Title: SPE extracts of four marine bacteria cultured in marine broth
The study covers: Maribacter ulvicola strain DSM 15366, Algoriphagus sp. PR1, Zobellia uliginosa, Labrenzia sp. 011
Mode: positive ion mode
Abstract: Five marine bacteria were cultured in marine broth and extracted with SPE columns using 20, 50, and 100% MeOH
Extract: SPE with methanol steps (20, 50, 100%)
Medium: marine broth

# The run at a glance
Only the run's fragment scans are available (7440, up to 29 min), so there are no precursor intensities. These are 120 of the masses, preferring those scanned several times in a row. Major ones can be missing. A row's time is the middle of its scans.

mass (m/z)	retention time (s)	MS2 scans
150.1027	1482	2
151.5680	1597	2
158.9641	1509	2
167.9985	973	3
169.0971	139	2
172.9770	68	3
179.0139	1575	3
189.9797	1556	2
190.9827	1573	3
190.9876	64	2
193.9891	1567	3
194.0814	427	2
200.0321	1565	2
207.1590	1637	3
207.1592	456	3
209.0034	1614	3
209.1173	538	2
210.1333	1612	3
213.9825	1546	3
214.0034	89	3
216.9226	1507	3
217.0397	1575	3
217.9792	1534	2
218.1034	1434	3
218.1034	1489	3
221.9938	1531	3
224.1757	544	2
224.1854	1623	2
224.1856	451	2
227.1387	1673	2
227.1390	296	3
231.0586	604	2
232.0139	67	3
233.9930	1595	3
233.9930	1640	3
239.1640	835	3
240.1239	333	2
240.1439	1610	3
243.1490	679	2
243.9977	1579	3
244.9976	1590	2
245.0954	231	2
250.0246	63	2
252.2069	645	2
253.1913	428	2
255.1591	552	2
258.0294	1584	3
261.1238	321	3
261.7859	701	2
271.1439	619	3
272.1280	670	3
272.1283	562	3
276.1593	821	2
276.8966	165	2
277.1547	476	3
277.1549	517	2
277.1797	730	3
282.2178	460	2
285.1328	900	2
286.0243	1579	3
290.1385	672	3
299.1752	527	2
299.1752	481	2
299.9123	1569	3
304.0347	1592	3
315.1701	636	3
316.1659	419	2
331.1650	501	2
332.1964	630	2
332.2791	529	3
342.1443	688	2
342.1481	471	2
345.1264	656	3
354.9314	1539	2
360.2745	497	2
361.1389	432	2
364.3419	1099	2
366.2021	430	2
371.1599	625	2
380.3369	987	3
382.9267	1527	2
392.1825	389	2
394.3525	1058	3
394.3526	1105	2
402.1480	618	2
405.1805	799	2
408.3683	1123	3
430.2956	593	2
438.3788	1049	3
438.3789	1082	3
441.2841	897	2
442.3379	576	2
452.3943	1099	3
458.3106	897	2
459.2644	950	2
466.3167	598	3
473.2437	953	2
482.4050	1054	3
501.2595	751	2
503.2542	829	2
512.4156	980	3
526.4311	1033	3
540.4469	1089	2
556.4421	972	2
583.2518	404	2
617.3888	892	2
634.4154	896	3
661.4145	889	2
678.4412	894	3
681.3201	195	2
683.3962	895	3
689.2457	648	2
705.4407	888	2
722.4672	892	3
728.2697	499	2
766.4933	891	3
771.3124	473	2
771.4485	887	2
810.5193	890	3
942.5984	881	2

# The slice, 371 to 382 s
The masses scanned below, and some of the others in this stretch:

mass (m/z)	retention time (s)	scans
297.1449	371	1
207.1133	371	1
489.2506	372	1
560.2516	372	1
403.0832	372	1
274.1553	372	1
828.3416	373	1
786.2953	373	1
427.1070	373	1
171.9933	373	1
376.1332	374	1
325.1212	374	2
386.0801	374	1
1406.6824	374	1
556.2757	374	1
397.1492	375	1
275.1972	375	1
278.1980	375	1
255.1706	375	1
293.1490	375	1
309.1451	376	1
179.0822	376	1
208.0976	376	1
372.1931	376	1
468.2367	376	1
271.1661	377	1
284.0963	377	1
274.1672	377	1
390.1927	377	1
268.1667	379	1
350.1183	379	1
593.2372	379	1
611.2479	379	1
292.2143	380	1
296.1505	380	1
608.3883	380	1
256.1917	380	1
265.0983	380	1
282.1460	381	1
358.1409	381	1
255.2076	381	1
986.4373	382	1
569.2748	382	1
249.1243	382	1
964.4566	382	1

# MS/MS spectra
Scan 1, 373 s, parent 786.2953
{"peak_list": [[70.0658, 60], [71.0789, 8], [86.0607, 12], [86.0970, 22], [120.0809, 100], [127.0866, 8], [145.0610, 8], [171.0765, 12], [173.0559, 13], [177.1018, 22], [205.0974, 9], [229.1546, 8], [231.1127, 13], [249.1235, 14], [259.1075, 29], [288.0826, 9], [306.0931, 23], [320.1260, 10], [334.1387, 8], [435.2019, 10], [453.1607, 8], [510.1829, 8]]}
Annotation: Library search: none. No formula scored well. Fragments with one fitting formula: 120.0809 C8H10N+, 86.0970 C5H12N+, 86.0607 C4H8NO+, 70.0658 C4H8N+.

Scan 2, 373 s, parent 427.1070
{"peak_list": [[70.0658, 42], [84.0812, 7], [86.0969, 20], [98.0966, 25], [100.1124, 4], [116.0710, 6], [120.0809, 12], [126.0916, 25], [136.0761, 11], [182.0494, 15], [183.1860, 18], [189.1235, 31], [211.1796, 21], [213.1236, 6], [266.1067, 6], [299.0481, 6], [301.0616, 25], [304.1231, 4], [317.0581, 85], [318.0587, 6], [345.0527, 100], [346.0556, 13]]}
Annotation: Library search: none. No formula scored well. Fragments with one fitting formula: 136.0761 C8H10NO+, 126.0916 C7H12NO+, 120.0809 C8H10N+, 116.0710 C5H10NO2+, 98.0966 C6H12N+, 86.0969 C5H12N+, 84.0812 C5H10N+, 70.0658 C4H8N+.

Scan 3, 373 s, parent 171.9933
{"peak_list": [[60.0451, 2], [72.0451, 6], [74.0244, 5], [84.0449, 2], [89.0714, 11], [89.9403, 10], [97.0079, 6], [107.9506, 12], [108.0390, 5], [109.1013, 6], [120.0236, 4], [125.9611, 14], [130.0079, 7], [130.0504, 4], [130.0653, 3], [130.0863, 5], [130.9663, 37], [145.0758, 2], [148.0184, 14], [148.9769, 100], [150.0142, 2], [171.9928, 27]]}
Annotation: Reads as inorganic or metal-containing ion.

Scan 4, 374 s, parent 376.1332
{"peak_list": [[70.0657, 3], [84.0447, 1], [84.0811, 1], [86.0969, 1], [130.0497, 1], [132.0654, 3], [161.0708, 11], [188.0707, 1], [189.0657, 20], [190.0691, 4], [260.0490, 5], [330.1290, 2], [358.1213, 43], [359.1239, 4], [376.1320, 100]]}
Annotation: C18H22N3O4S+; most likely C18H21N3O4S as [M+H]+. No structure assigned.
Annotated peaks: 70.0657 C4H8N+; 132.0654 C5H10NO3+; 161.0708 C9H9N2O+; 189.0657 C10H9N2O2+; 260.0490 C12H10N3O2S+; 358.1213 C18H20N3O3S+ (loss of H2O); 376.1320 C18H22N3O4S+ (precursor)

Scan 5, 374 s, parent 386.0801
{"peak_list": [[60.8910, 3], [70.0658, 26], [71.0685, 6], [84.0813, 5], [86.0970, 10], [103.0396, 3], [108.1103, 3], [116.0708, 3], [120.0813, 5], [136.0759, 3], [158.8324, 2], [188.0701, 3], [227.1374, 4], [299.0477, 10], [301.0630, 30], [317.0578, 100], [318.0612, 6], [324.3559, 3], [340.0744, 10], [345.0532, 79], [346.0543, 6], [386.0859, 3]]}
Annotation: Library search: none. Tentative formulas, best first: C18H16N3O5S+, score 0.80; C20H17ClNO5+, score 0.15. The first would be C18H15N3O5S as [M+H]+. Under C18H16N3O5S+: assigned product ions: 345.0532 C16H13N2O5S+, 340.0744 C17H14N3O3S+, 317.0578 C15H13N2O4S+, 301.0630 C15H13N2O3S+, 299.0477 C15H11N2O3S+, 120.0813 C8H10N+, 70.0658 C4H8N+.

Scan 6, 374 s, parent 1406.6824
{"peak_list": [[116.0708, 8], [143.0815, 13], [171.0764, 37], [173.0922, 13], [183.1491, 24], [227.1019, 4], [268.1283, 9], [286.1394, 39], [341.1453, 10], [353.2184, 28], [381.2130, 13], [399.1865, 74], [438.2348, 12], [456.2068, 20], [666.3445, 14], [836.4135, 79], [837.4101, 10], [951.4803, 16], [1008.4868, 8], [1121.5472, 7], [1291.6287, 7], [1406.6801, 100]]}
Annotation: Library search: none. No formula scored well. Fragments with one fitting formula: 171.0764 C7H11N2O3+, 143.0815 C6H11N2O2+, 116.0708 C5H10NO2+.

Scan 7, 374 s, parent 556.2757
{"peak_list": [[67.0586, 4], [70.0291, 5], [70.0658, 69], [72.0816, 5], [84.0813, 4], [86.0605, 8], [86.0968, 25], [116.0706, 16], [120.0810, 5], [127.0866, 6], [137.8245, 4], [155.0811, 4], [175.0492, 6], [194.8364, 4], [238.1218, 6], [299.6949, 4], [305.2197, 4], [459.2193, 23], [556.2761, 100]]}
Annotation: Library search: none. No formula scored well. Fragments with one fitting formula: 127.0866 C6H11N2O+, 120.0810 C8H10N+, 116.0706 C5H10NO2+, 86.0968 C5H12N+, 86.0605 C4H8NO+, 84.0813 C5H10N+, 72.0816 C4H10N+, 70.0658 C4H8N+, 70.0291 C3H4NO+.

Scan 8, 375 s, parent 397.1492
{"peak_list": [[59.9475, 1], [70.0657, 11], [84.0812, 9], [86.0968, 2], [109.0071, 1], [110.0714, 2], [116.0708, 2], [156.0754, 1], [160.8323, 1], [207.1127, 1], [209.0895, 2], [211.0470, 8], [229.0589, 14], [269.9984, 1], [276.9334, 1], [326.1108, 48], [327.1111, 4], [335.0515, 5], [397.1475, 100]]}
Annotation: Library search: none. No formula scored well. Fragments with one fitting formula: 84.0812 C5H10N+, 70.0657 C4H8N+.

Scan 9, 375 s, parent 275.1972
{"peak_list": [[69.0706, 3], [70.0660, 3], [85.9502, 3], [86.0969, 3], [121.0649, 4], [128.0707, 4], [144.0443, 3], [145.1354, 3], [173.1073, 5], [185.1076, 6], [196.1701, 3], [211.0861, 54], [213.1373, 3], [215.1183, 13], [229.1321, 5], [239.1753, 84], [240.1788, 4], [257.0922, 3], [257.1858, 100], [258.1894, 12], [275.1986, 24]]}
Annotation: C13H27N2O4+; most likely C13H26N2O4 as [M+H]+. No structure assigned.
Annotated peaks: 128.0707 C6H10NO2+; 173.1073 C11H13N2+; 239.1753 C13H23N2O2+ (loss of 2 H2O); 257.1858 C13H25N2O3+ (loss of H2O); 275.1986 C13H27N2O4+ (precursor)
Possible structures for C13H26N2O4 [M+H]+ (probability): Adelmidrol, O=C(CCCCCCCC(=O)NCCO)NCCO (0.43); N,N'-bis(1-hydroxy-3-methylbutan-2-yl)propanediamide, CC(C)C(CO)NC(=O)CC(=O)NC(CO)C(C)C (0.10); something else (0.47)

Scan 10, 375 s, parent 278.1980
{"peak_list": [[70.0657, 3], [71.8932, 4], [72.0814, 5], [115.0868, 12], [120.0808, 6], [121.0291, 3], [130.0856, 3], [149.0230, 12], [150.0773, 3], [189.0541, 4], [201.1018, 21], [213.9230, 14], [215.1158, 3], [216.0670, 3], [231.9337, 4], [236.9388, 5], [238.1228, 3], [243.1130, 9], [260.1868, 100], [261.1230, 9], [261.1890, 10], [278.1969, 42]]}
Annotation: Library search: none. Tentative formulas, best first: C14H24N5O+, score 0.52. The first would be C14H23N5O as [M+H]+. Under C14H24N5O+: assigned ions: 260.1868 C14H22N5+, 120.0808 C8H10N+, 115.0868 C5H11N2O+, 72.0814 C4H10N+. Mass differences fit H2O to 260.1868.

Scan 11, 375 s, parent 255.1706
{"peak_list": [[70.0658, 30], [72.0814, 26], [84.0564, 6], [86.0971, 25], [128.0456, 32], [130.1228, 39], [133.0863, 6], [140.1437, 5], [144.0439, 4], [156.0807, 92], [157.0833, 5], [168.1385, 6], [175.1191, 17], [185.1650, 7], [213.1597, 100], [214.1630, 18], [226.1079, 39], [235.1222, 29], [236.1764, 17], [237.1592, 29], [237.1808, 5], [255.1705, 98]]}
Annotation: Ion formula probably C13H23N2O3+.
Annotated peaks: 70.0658 C4H8N+; 72.0814 C4H10N+; 86.0971 C5H12N+; 130.1228 C7H16NO+; 140.1437 C9H18N+; 156.0807 C11H10N+; 168.1385 C10H18NO+ (loss of C3H5NO2); 185.1650 C10H21N2O+ (loss of C3H2O2); 213.1597 C11H21N2O2+ (loss of C2H2O); 237.1592 C13H21N2O2+ (loss of H2O); 255.1705 C13H23N2O3+ (precursor)

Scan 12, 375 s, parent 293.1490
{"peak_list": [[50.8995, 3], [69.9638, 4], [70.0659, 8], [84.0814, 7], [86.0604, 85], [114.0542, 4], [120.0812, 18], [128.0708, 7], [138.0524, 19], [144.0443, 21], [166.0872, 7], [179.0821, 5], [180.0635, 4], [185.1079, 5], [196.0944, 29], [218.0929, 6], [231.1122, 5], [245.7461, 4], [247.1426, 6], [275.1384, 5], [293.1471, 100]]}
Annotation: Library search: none. No formula scored well. Fragments with one fitting formula: 166.0872 C9H12NO2+, 128.0708 C6H10NO2+, 120.0812 C8H10N+, 86.0604 C4H8NO+, 84.0814 C5H10N+, 70.0659 C4H8N+.

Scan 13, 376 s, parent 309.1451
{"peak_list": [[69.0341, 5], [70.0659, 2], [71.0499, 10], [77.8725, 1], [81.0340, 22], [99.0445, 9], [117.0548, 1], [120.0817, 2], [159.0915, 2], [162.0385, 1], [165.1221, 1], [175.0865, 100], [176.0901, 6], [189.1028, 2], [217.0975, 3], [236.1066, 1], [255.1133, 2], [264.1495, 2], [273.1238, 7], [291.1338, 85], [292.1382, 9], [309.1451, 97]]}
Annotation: C15H21N2O5+; most likely C15H20N2O5 as [M+H]+. No structure assigned. Likely class: Diazanaphthalenes.
Annotated peaks: 69.0341 C4H5O+; 71.0499 C4H7O+; 81.0340 C5H5O+; 99.0445 C5H7O2+; 175.0865 C10H11N2O+; 273.1238 C15H17N2O3+ (loss of 2 H2O); 291.1338 C15H19N2O4+ (loss of H2O); 309.1451 C15H21N2O5+ (precursor)
Possible structures for C15H20N2O5 [M+H]+ (probability): Cc1cc2ncc(=O)n(CC(O)C(O)C(O)CO)c2cc1C (0.44); something else (0.56)

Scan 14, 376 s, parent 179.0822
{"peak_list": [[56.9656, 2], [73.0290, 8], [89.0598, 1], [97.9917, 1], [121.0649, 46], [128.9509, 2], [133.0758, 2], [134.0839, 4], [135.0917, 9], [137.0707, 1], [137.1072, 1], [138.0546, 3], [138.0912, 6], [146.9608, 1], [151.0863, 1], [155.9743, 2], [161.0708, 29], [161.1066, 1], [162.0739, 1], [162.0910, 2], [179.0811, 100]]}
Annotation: Ion formula probably C9H11N2O2+.
Annotated peaks: 73.0290 C3H5O2+; 121.0649 C8H9O+ (loss of CH2N2O); 133.0758 C8H9N2+ (loss of CH2O2); 135.0917 C8H11N2+ (loss of CO2); 138.0546 C7H8NO2+ (loss of C2H3N); 161.0708 C9H9N2O+ (loss of H2O); 179.0811 C9H11N2O2+ (precursor)

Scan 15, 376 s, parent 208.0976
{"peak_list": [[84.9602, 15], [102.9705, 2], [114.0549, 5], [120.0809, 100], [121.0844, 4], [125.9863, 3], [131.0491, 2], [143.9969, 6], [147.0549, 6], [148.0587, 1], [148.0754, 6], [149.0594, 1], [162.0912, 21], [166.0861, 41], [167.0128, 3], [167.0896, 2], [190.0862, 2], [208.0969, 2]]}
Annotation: Putatively N-acetylphenylalanine (C11H13NO3, [M+H]+): CC(=O)NC(Cc1ccccc1)C(=O)O. Belongs to Organic acids and derivatives / Carboxylic acids and derivatives.
Annotated peaks: 120.0809 C8H10N+ phenylalanine immonium; 131.0491 C9H7O+ (loss of C2H7NO2); 162.0912 C10H12NO+ (loss of CH2O2); 166.0861 C9H12NO2+ (loss of C2H2O); 208.0969 C11H14NO3+ (precursor)

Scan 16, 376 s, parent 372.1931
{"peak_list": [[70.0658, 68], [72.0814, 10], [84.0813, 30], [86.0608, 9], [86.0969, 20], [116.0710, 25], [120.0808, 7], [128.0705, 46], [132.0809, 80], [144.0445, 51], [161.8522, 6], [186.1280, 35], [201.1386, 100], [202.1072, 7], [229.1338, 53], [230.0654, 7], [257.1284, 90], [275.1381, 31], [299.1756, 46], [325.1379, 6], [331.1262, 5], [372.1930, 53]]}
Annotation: C20H26N3O4+; most likely C20H25N3O4 as [M+H]+. No structure assigned. Likely class: Carboxylic acids and derivatives.
Annotated peaks: 70.0658 C4H8N+; 72.0814 C4H10N+; 84.0813 C5H10N+; 86.0608 C4H8NO+; 86.0969 C5H12N+; 116.0710 C5H10NO2+; 120.0808 C8H10N+; 128.0705 C6H10NO2+; 132.0809 C9H10N+; 144.0445 C9H6NO+; 186.1280 C13H16N+; 201.1386 C13H17N2+; 202.1072 C9H16NO4+; 229.1338 C14H17N2O+; 257.1284 C15H17N2O2+; 275.1381 C15H19N2O3+ (loss of C5H7NO); 299.1756 C18H23N2O2+ (loss of C2H3NO2); 372.1930 C20H26N3O4+ (precursor)
Possible structures for C20H25N3O4 [M+H]+ (probability): O=C(O)C1CCCN1C(=O)C(Cc1ccccc1)N1CN2CCCC2C1=O (in silico) (0.10); something else (0.90)

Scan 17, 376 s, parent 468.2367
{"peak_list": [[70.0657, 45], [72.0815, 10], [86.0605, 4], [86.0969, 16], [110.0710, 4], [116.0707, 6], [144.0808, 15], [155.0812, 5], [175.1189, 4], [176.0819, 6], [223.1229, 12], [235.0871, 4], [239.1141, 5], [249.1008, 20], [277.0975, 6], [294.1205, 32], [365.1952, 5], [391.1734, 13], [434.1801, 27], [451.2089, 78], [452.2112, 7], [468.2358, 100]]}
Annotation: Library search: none. Tentative formulas, best first: C22H34N3O8+, score 0.10. Mass differences fit NH3 to 451.2089. Fragments with one fitting formula: 144.0808 C10H10N+, 116.0707 C5H10NO2+, 86.0969 C5H12N+, 86.0605 C4H8NO+, 72.0815 C4H10N+, 70.0657 C4H8N+.

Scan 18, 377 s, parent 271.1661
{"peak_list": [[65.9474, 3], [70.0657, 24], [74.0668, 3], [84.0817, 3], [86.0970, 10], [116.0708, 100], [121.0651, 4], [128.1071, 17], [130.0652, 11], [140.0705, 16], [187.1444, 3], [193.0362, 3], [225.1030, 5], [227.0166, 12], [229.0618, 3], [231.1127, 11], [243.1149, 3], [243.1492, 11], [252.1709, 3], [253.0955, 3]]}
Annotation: C13H23N2O4+; most likely C13H22N2O4 as [M+H]+. No structure assigned. Likely class: Carboxylic acids and derivatives.
Annotated peaks: 70.0657 C4H8N+; 86.0970 C5H12N+; 116.0708 C5H10NO2+; 121.0651 C8H9O+; 128.1071 C7H14NO+; 130.0652 C9H8N+; 140.0705 C7H10NO2+
Possible structures for C13H22N2O4 [M+H]+ (probability): CC(=O)NC(CC(C)C)C(=O)N1CCCC1C(=O)O (0.10); CCC(C)C(NC(C)=O)C(=O)N1CCCC1C(=O)O (in silico) (0.07); something else (0.83)

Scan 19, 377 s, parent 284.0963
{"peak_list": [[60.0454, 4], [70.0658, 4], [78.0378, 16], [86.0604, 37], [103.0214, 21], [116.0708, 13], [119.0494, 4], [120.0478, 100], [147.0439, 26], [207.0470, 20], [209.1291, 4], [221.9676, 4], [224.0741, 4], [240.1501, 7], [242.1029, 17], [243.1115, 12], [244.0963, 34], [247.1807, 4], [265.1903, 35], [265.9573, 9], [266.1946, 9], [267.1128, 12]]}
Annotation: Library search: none. No formula scored well. Fragments with one fitting formula: 116.0708 C5H10NO2+, 86.0604 C4H8NO+.

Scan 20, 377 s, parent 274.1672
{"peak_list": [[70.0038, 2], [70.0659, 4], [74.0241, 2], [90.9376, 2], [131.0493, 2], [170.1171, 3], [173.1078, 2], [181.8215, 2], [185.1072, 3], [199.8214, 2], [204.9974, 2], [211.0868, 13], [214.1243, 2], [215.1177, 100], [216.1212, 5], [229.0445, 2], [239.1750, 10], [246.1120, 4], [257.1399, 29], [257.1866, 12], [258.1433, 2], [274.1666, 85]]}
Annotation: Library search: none. No formula scored well. Mass differences fit NH3 to 257.1399.

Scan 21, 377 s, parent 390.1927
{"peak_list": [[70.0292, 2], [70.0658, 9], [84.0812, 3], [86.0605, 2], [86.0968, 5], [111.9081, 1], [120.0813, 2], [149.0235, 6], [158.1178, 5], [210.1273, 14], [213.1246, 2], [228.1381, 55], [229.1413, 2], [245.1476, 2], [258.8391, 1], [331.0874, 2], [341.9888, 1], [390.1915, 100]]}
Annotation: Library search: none. Tentative formulas, best first: C21H28NO6+, score 0.22. Fragments with one fitting formula: 158.1178 C8H16NO2+, 86.0968 C5H12N+, 84.0812 C5H10N+, 70.0658 C4H8N+.

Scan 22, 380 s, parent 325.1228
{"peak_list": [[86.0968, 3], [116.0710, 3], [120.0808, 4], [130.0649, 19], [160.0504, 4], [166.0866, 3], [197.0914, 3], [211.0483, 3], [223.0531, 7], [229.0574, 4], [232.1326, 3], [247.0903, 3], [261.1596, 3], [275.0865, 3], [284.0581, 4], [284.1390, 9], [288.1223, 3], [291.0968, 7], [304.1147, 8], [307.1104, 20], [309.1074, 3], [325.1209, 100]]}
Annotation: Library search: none. No formula scored well. Fragments with one fitting formula: 130.0649 C9H8N+, 120.0808 C8H10N+, 116.0710 C5H10NO2+, 86.0968 C5H12N+.

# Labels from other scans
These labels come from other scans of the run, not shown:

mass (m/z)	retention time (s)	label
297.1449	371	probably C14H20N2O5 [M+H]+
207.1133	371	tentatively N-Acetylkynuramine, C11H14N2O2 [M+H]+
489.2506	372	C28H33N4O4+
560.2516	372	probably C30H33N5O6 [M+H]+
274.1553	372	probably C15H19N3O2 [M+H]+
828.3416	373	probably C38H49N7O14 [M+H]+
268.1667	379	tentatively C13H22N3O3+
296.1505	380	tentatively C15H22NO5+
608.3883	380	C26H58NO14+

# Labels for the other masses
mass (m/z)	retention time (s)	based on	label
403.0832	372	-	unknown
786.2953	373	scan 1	unknown
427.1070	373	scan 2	unknown
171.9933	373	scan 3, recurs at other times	probably an inorganic or metal-containing ion (perhaps background, or a peak's tail)
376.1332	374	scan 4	probably C18H21N3O4S [M+H]+
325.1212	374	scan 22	unknown
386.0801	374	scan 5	unknown
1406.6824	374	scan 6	unknown
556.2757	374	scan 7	unknown
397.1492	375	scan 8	unknown
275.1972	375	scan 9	probably C13H26N2O4 [M+H]+
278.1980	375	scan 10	unknown
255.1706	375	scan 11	tentatively C13H23N2O3+
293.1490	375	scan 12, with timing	probably [M+Na]+ of the molecule that gives 271.1661 (C13H22N2O4)
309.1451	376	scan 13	probably C15H20N2O5 [M+H]+
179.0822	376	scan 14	tentatively C9H11N2O2+
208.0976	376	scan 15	putatively N-acetylphenylalanine, C11H13NO3 [M+H]+
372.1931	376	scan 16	probably C20H25N3O4 [M+H]+
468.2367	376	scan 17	unknown
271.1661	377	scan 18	probably C13H22N2O4 [M+H]+
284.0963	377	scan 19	unknown
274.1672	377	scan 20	unknown
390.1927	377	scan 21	unknown
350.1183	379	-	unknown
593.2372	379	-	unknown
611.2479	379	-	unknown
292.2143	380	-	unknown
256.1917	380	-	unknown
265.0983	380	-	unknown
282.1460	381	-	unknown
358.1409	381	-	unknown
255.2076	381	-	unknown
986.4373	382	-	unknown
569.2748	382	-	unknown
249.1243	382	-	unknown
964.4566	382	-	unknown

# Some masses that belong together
- At 377 s, 2 masses probably come from one molecule, C13H22N2O4: 271.1661 [M+H]+ and 293.1490 [M+Na]+.